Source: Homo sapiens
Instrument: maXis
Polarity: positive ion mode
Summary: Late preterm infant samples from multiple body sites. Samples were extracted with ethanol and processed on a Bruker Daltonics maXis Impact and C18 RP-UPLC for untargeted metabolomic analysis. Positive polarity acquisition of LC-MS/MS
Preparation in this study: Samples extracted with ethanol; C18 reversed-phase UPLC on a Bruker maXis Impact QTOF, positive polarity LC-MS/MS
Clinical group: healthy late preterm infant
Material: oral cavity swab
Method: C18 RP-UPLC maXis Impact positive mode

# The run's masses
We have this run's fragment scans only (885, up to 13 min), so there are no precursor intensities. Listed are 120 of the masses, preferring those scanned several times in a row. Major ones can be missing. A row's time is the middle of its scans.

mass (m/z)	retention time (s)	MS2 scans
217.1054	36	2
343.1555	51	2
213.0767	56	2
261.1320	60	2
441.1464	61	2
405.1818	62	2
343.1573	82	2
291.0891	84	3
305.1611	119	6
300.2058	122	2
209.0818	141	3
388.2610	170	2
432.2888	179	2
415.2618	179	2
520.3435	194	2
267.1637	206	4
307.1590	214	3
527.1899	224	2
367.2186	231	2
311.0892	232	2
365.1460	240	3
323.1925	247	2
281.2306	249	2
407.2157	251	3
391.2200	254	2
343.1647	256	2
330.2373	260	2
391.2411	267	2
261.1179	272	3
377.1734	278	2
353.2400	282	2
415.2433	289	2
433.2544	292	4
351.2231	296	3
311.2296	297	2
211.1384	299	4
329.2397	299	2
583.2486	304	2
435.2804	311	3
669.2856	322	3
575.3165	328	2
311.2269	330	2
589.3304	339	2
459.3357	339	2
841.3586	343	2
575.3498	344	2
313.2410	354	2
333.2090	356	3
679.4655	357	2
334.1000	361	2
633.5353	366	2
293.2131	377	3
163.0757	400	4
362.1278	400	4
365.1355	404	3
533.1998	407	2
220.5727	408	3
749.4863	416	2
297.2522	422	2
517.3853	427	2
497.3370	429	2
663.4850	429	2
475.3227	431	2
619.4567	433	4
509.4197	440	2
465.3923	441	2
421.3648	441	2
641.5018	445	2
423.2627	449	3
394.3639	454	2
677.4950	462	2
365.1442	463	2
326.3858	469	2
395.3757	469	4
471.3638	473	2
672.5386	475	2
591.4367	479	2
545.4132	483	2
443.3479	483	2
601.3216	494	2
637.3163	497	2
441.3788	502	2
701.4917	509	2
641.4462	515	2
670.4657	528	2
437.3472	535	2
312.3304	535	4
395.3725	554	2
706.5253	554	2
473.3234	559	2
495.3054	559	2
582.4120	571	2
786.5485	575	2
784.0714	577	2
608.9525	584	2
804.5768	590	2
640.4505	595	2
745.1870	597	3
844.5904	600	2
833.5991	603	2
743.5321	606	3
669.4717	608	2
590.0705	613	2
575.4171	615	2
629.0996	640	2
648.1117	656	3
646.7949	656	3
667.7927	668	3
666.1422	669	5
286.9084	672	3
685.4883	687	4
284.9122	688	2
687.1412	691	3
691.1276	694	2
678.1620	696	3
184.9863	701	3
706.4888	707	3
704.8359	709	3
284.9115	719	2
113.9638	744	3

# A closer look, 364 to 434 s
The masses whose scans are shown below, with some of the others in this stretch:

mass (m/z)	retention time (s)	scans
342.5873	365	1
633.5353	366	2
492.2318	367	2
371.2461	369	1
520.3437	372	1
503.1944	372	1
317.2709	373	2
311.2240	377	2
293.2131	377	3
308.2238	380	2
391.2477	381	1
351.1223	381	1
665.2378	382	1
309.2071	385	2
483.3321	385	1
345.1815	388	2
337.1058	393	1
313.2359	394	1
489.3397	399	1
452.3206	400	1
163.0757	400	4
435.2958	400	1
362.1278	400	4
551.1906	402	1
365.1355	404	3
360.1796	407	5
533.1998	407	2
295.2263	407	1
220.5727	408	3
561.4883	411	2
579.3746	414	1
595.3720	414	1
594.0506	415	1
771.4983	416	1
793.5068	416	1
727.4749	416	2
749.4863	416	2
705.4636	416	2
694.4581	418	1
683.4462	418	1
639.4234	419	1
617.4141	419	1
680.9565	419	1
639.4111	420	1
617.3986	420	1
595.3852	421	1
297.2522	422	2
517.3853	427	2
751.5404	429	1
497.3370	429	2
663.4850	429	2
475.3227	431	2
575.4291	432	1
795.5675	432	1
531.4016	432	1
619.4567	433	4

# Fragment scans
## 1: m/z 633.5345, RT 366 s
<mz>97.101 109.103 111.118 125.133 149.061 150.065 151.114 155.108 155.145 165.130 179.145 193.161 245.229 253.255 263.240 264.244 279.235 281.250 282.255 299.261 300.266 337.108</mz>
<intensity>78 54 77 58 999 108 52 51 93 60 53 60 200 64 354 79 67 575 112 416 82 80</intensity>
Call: Ion formula probably C36H73O8+. This scan alone may not settle the call.

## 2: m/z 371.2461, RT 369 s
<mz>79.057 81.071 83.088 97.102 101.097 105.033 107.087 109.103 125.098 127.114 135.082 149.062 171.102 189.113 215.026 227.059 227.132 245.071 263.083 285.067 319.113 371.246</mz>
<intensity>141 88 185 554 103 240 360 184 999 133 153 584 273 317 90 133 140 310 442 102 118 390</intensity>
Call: Fragments with one fitting formula: 109.103 C8H13+, 107.087 C8H11+, 97.102 C7H13+, 81.071 C6H9+.

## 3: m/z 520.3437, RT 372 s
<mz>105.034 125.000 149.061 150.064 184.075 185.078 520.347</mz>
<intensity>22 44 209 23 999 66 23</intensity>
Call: Likely formula C26H50NO7P ([M+H]+, ion C26H51NO7P+). Likely class: Glycerophospholipids.

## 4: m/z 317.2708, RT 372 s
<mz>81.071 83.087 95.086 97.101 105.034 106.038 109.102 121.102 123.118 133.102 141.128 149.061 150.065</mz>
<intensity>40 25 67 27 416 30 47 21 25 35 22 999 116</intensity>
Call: Likely formula C18H36O4 ([M+H]+, ion C18H37O4+).

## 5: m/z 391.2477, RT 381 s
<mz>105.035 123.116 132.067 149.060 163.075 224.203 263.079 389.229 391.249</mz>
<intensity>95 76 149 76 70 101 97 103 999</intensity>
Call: Ion formula probably C23H35O5+. This scan alone may not settle the call.

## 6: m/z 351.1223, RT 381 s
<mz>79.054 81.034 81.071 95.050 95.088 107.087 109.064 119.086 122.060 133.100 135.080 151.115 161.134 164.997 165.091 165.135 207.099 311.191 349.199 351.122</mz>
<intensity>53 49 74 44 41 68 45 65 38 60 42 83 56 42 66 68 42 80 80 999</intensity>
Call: Ion formula C21H19O5+; adduct and structure open. This scan alone may not settle the call.

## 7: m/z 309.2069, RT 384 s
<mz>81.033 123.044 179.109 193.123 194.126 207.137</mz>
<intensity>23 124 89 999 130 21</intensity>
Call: Likely formula C18H28O4 ([M+H]+, ion C18H29O4+).

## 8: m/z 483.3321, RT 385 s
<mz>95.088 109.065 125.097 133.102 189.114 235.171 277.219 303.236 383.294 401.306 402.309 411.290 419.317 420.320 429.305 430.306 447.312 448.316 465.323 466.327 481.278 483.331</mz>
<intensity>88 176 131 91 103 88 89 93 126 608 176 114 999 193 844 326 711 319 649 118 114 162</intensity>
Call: Losses from the precursor: H2O to 465.323, 2 H2O to 447.312, 3 H2O to 429.305, CH2O2 + H2O to 419.317. Likely formula C27H46O7 ([M+H]+, ion C27H47O7+).

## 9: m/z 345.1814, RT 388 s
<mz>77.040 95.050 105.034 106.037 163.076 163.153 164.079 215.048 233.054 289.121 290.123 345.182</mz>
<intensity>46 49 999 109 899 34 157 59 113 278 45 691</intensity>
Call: Losses from the precursor: C4H8 to 289.121. Likely formula C15H31O5P ([M+Na]+, ion C15H31NaO5P+). Likely class: Organic phosphonic acids and derivatives. This scan alone may not settle the call.
Ranked candidates for C15H31O5P [M+Na]+: butyl 3-dibutoxyphosphorylpropanoate, CCCCOC(=O)CCP(=O)(OCCCC)OCCCC (33%) | butyl 2-dibutoxyphosphorylpropanoate, CCCCOC(=O)C(C)P(=O)(OCCCC)OCCCC (5%) | something else (62%)

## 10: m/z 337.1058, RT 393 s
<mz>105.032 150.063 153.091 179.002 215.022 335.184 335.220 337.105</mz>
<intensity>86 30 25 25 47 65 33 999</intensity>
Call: Ion formula probably C18H18NaO5+. This scan alone may not settle the call.

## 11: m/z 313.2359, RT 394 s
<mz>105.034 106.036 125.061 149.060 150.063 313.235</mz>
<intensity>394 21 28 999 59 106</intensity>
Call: Candidate ion formulas, none certain: C18H33O4+, score 0.32.

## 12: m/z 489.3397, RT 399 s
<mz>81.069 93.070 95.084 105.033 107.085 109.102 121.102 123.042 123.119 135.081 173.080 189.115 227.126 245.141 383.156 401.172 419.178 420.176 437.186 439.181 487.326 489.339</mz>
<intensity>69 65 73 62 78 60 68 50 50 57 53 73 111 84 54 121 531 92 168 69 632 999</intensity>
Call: Fragments with one fitting formula: 121.102 C9H13+, 109.102 C8H13+.

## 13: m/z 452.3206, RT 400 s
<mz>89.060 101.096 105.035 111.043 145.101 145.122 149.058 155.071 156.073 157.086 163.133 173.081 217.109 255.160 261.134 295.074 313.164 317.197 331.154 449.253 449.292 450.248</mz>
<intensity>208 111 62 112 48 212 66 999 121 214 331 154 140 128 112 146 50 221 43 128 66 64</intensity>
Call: Tentatively Bis[2-(2-butoxyethoxy)ethyl] hexandioate, CCCCOCCOCCOC(=O)CCCCC(=O)OCCOCCOCCCC (C22H42O8, [M+NH4]+).
Ranked candidates for C22H42O8 [M+NH4]+: Bis[2-(2-butoxyethoxy)ethyl] hexandioate, CCCCOCCOCCOC(=O)CCCCC(=O)OCCOCCOCCCC (66%) | bis[2-[2-(2-methylpropoxy)ethoxy]ethyl] hexanedioate, CC(C)COCCOCCOC(=O)CCCCC(=O)OCCOCCOCC(C)C (5%) | something else (29%)

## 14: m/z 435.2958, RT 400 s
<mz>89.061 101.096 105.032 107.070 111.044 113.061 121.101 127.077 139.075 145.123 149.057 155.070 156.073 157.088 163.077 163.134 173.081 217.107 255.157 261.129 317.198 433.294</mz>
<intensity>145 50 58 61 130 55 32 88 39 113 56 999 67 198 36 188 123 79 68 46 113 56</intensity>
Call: Appears at about the same time as scan 13, and the two masses fit one molecule, C22H42O8, as [M+NH4]+ there and [M+H]+ here. Tentative: Bis[2-(2-butoxyethoxy)ethyl] hexandioate (C22H42O8, [M+H]+), CCCCOCCOCCOC(=O)CCCCC(=O)OCCOCCOCCCC, or a close isomer.

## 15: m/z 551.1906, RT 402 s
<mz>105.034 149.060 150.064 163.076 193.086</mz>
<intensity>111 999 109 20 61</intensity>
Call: Ion formula C30H31O10+; adduct and structure open. Likely class: Benzene and substituted derivatives. This scan alone may not settle the call.

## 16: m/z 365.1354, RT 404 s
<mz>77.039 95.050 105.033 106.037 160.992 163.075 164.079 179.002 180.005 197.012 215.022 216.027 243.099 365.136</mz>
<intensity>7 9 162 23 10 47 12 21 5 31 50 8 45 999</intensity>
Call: Tentatively Di(propylene glycol) dibenzoate, CC(COCC(C)OC(=O)c1ccccc1)OC(=O)c1ccccc1 (C20H22O5, [M+Na]+). Likely class: Benzene and substituted derivatives.
Ranked candidates for C20H22O5 [M+Na]+: Di(propylene glycol) dibenzoate, CC(COCC(C)OC(=O)c1ccccc1)OC(=O)c1ccccc1 (55%) | 2-(2-benzoyloxypropoxy)propyl benzoate, CC(COC(=O)c1ccccc1)OCC(C)OC(=O)c1ccccc1 (16%) | 2-(1-benzoyloxypropan-2-yloxy)propyl benzoate, CC(COC(=O)c1ccccc1)OC(C)COC(=O)c1ccccc1 (7%) | something else (22%)

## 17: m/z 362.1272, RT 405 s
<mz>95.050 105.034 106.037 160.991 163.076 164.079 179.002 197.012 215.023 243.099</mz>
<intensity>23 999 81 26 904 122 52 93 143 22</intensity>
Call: Candidate ion formulas, none certain: C17H21N3O4P+, score 0.09.

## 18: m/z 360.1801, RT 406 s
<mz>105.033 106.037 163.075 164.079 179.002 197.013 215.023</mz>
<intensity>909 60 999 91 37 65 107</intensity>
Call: Tentatively Di(propylene glycol) dibenzoate, CC(COCC(C)OC(=O)c1ccccc1)OC(=O)c1ccccc1 (C20H22O5, [M+NH4]+). Likely class: Benzene and substituted derivatives.
Ranked candidates for C20H22O5 [M+NH4]+: Di(propylene glycol) dibenzoate, CC(COCC(C)OC(=O)c1ccccc1)OC(=O)c1ccccc1 (62%) | 2-(2-benzoyloxypropoxy)propyl benzoate, CC(COC(=O)c1ccccc1)OCC(C)OC(=O)c1ccccc1 (14%) | 2-(1-benzoyloxypropan-2-yloxy)propyl benzoate, CC(COC(=O)c1ccccc1)OC(C)COC(=O)c1ccccc1 (6%) | 3-(3-benzoyloxypropoxy)propyl benzoate, O=C(OCCCOCCCOC(=O)c1ccccc1)c1ccccc1 (4%) | something else (14%)

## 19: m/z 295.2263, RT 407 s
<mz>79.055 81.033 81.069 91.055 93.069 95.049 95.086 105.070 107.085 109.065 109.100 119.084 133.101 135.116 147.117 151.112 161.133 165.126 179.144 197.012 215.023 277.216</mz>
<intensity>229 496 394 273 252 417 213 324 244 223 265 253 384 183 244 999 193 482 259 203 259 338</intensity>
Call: Losses from the precursor: H2O to 277.216. Tentatively the lipid FA 18:3;O (C18H30O3, [M+H]+).

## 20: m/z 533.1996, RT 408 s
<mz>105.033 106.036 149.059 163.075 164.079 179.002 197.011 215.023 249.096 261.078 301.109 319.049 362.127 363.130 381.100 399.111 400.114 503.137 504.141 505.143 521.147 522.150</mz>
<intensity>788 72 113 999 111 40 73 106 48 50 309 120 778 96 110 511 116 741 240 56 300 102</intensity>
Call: Ion formula probably C26H26FN8O4+. This spectrum alone may not be enough to confirm it.
Ranked candidates for C26H25FN8O4 [M+H]+: C#CCN(Cc1cc2c(=O)[nH]c(C)nc2cc1C)c1ccc(C(=O)NC(CCc2nn[nH]n2)C(=O)O)c(F)c1 (50%) | something else (50%)

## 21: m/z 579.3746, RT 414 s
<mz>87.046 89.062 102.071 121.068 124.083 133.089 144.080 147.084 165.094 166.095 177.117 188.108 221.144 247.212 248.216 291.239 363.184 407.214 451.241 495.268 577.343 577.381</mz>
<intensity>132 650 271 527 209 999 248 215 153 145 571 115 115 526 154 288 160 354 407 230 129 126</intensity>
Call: Fragments with one fitting formula: 89.062 C4H9O2+, 87.046 C4H7O2+.

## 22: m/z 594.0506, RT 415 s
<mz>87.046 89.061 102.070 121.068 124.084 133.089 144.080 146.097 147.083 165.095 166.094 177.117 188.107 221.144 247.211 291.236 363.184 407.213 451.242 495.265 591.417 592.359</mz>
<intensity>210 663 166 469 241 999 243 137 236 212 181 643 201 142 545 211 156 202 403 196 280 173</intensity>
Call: Fragments with one fitting formula: 89.061 C4H9O2+, 87.046 C4H7O2+.

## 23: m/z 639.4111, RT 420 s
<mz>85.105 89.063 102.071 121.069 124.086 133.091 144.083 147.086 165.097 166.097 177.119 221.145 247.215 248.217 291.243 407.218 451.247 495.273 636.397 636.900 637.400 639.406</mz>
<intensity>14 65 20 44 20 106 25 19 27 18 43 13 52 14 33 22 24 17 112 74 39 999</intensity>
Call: Ion formula probably C33H60NaO10+. This scan alone may not settle the call.

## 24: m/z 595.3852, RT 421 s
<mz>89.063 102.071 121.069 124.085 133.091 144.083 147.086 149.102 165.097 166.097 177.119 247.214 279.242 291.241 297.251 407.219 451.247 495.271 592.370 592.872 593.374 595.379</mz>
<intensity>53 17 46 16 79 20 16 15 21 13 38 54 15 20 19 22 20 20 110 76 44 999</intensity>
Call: Ion formula probably C31H56NaO9+. This scan alone may not settle the call.

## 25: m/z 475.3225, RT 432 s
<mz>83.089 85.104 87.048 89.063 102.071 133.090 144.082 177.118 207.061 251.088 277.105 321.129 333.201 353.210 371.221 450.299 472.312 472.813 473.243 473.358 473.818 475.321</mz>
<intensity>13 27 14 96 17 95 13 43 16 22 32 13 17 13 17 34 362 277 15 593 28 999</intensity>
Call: Ion formula probably C27H43N2O5+. This spectrum alone may not be enough to confirm it. Much of the strong signal is not assigned to this ion.

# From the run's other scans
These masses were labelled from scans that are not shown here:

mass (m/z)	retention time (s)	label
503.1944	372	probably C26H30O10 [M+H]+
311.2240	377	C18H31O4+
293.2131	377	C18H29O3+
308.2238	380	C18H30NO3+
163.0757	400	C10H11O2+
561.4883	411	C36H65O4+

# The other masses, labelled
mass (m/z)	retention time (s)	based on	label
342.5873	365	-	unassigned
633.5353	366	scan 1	tentatively C36H73O8+
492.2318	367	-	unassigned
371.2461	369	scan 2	unassigned
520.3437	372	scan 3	probably C26H50NO7P [M+H]+
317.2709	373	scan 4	probably C18H36O4 [M+H]+
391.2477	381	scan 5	tentatively C23H35O5+
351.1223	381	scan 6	probably C21H19O5+
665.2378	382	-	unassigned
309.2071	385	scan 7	probably C18H28O4 [M+H]+
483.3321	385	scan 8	probably C27H46O7 [M+H]+
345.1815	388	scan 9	probably C15H31O5P [M+Na]+
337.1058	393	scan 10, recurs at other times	tentatively C18H18NaO5+ (perhaps background, or a peak's tail)
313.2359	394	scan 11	unassigned
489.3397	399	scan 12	unassigned
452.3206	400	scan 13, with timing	probably [M+NH4]+ of the molecule that gives 435.2958 (tentatively Bis[2-(2-butoxyethoxy)ethyl] hexandioate or an isomer), usually a lab contaminant
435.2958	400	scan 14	tentatively Bis[2-(2-butoxyethoxy)ethyl] hexandioate or an isomer, C22H42O8 [M+H]+, usually a lab contaminant
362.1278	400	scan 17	unassigned
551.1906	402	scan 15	probably C30H31O10+
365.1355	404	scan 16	tentatively Di(propylene glycol) dibenzoate, C20H22O5 [M+Na]+, usually a lab contaminant
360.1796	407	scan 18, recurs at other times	tentatively Di(propylene glycol) dibenzoate, C20H22O5 [M+NH4]+, usually a lab contaminant (perhaps background, or a peak's tail)
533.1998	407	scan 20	tentatively C26H26FN8O4+
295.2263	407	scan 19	tentatively FA 18:3;O, C18H30O3 [M+H]+
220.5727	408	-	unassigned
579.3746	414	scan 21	unassigned
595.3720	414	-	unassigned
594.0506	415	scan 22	unassigned
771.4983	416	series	probably a PEG-type polymer or detergent, one of a series 44.026 Da apart in neutral mass
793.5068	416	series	probably a PEG-type polymer or detergent, one of a series 44.026 Da apart in neutral mass
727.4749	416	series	probably a PEG-type polymer or detergent, one of a series 44.026 Da apart in neutral mass
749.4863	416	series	probably a PEG-type polymer or detergent, one of a series 44.026 Da apart in neutral mass
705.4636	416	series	probably a PEG-type polymer or detergent, one of a series 44.026 Da apart in neutral mass
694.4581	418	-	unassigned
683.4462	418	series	probably a PEG-type polymer or detergent, one of a series 44.026 Da apart in neutral mass
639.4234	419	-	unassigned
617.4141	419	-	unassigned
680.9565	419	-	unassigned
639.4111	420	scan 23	tentatively C33H60NaO10+
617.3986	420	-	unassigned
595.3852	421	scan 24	tentatively C31H56NaO9+
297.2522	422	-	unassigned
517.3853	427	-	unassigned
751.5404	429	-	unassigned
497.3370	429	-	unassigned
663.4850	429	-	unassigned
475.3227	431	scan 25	tentatively C27H43N2O5+ (the spectrum may be mixed)
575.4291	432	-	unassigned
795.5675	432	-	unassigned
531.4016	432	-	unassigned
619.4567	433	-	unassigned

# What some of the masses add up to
- At 400 s, 2 masses probably come from one molecule, tentatively Bis[2-(2-butoxyethoxy)ethyl] hexandioate or an isomer (C22H42O8), usually a lab contaminant: 435.2958 [M+H]+ and 452.3206 [M+NH4]+.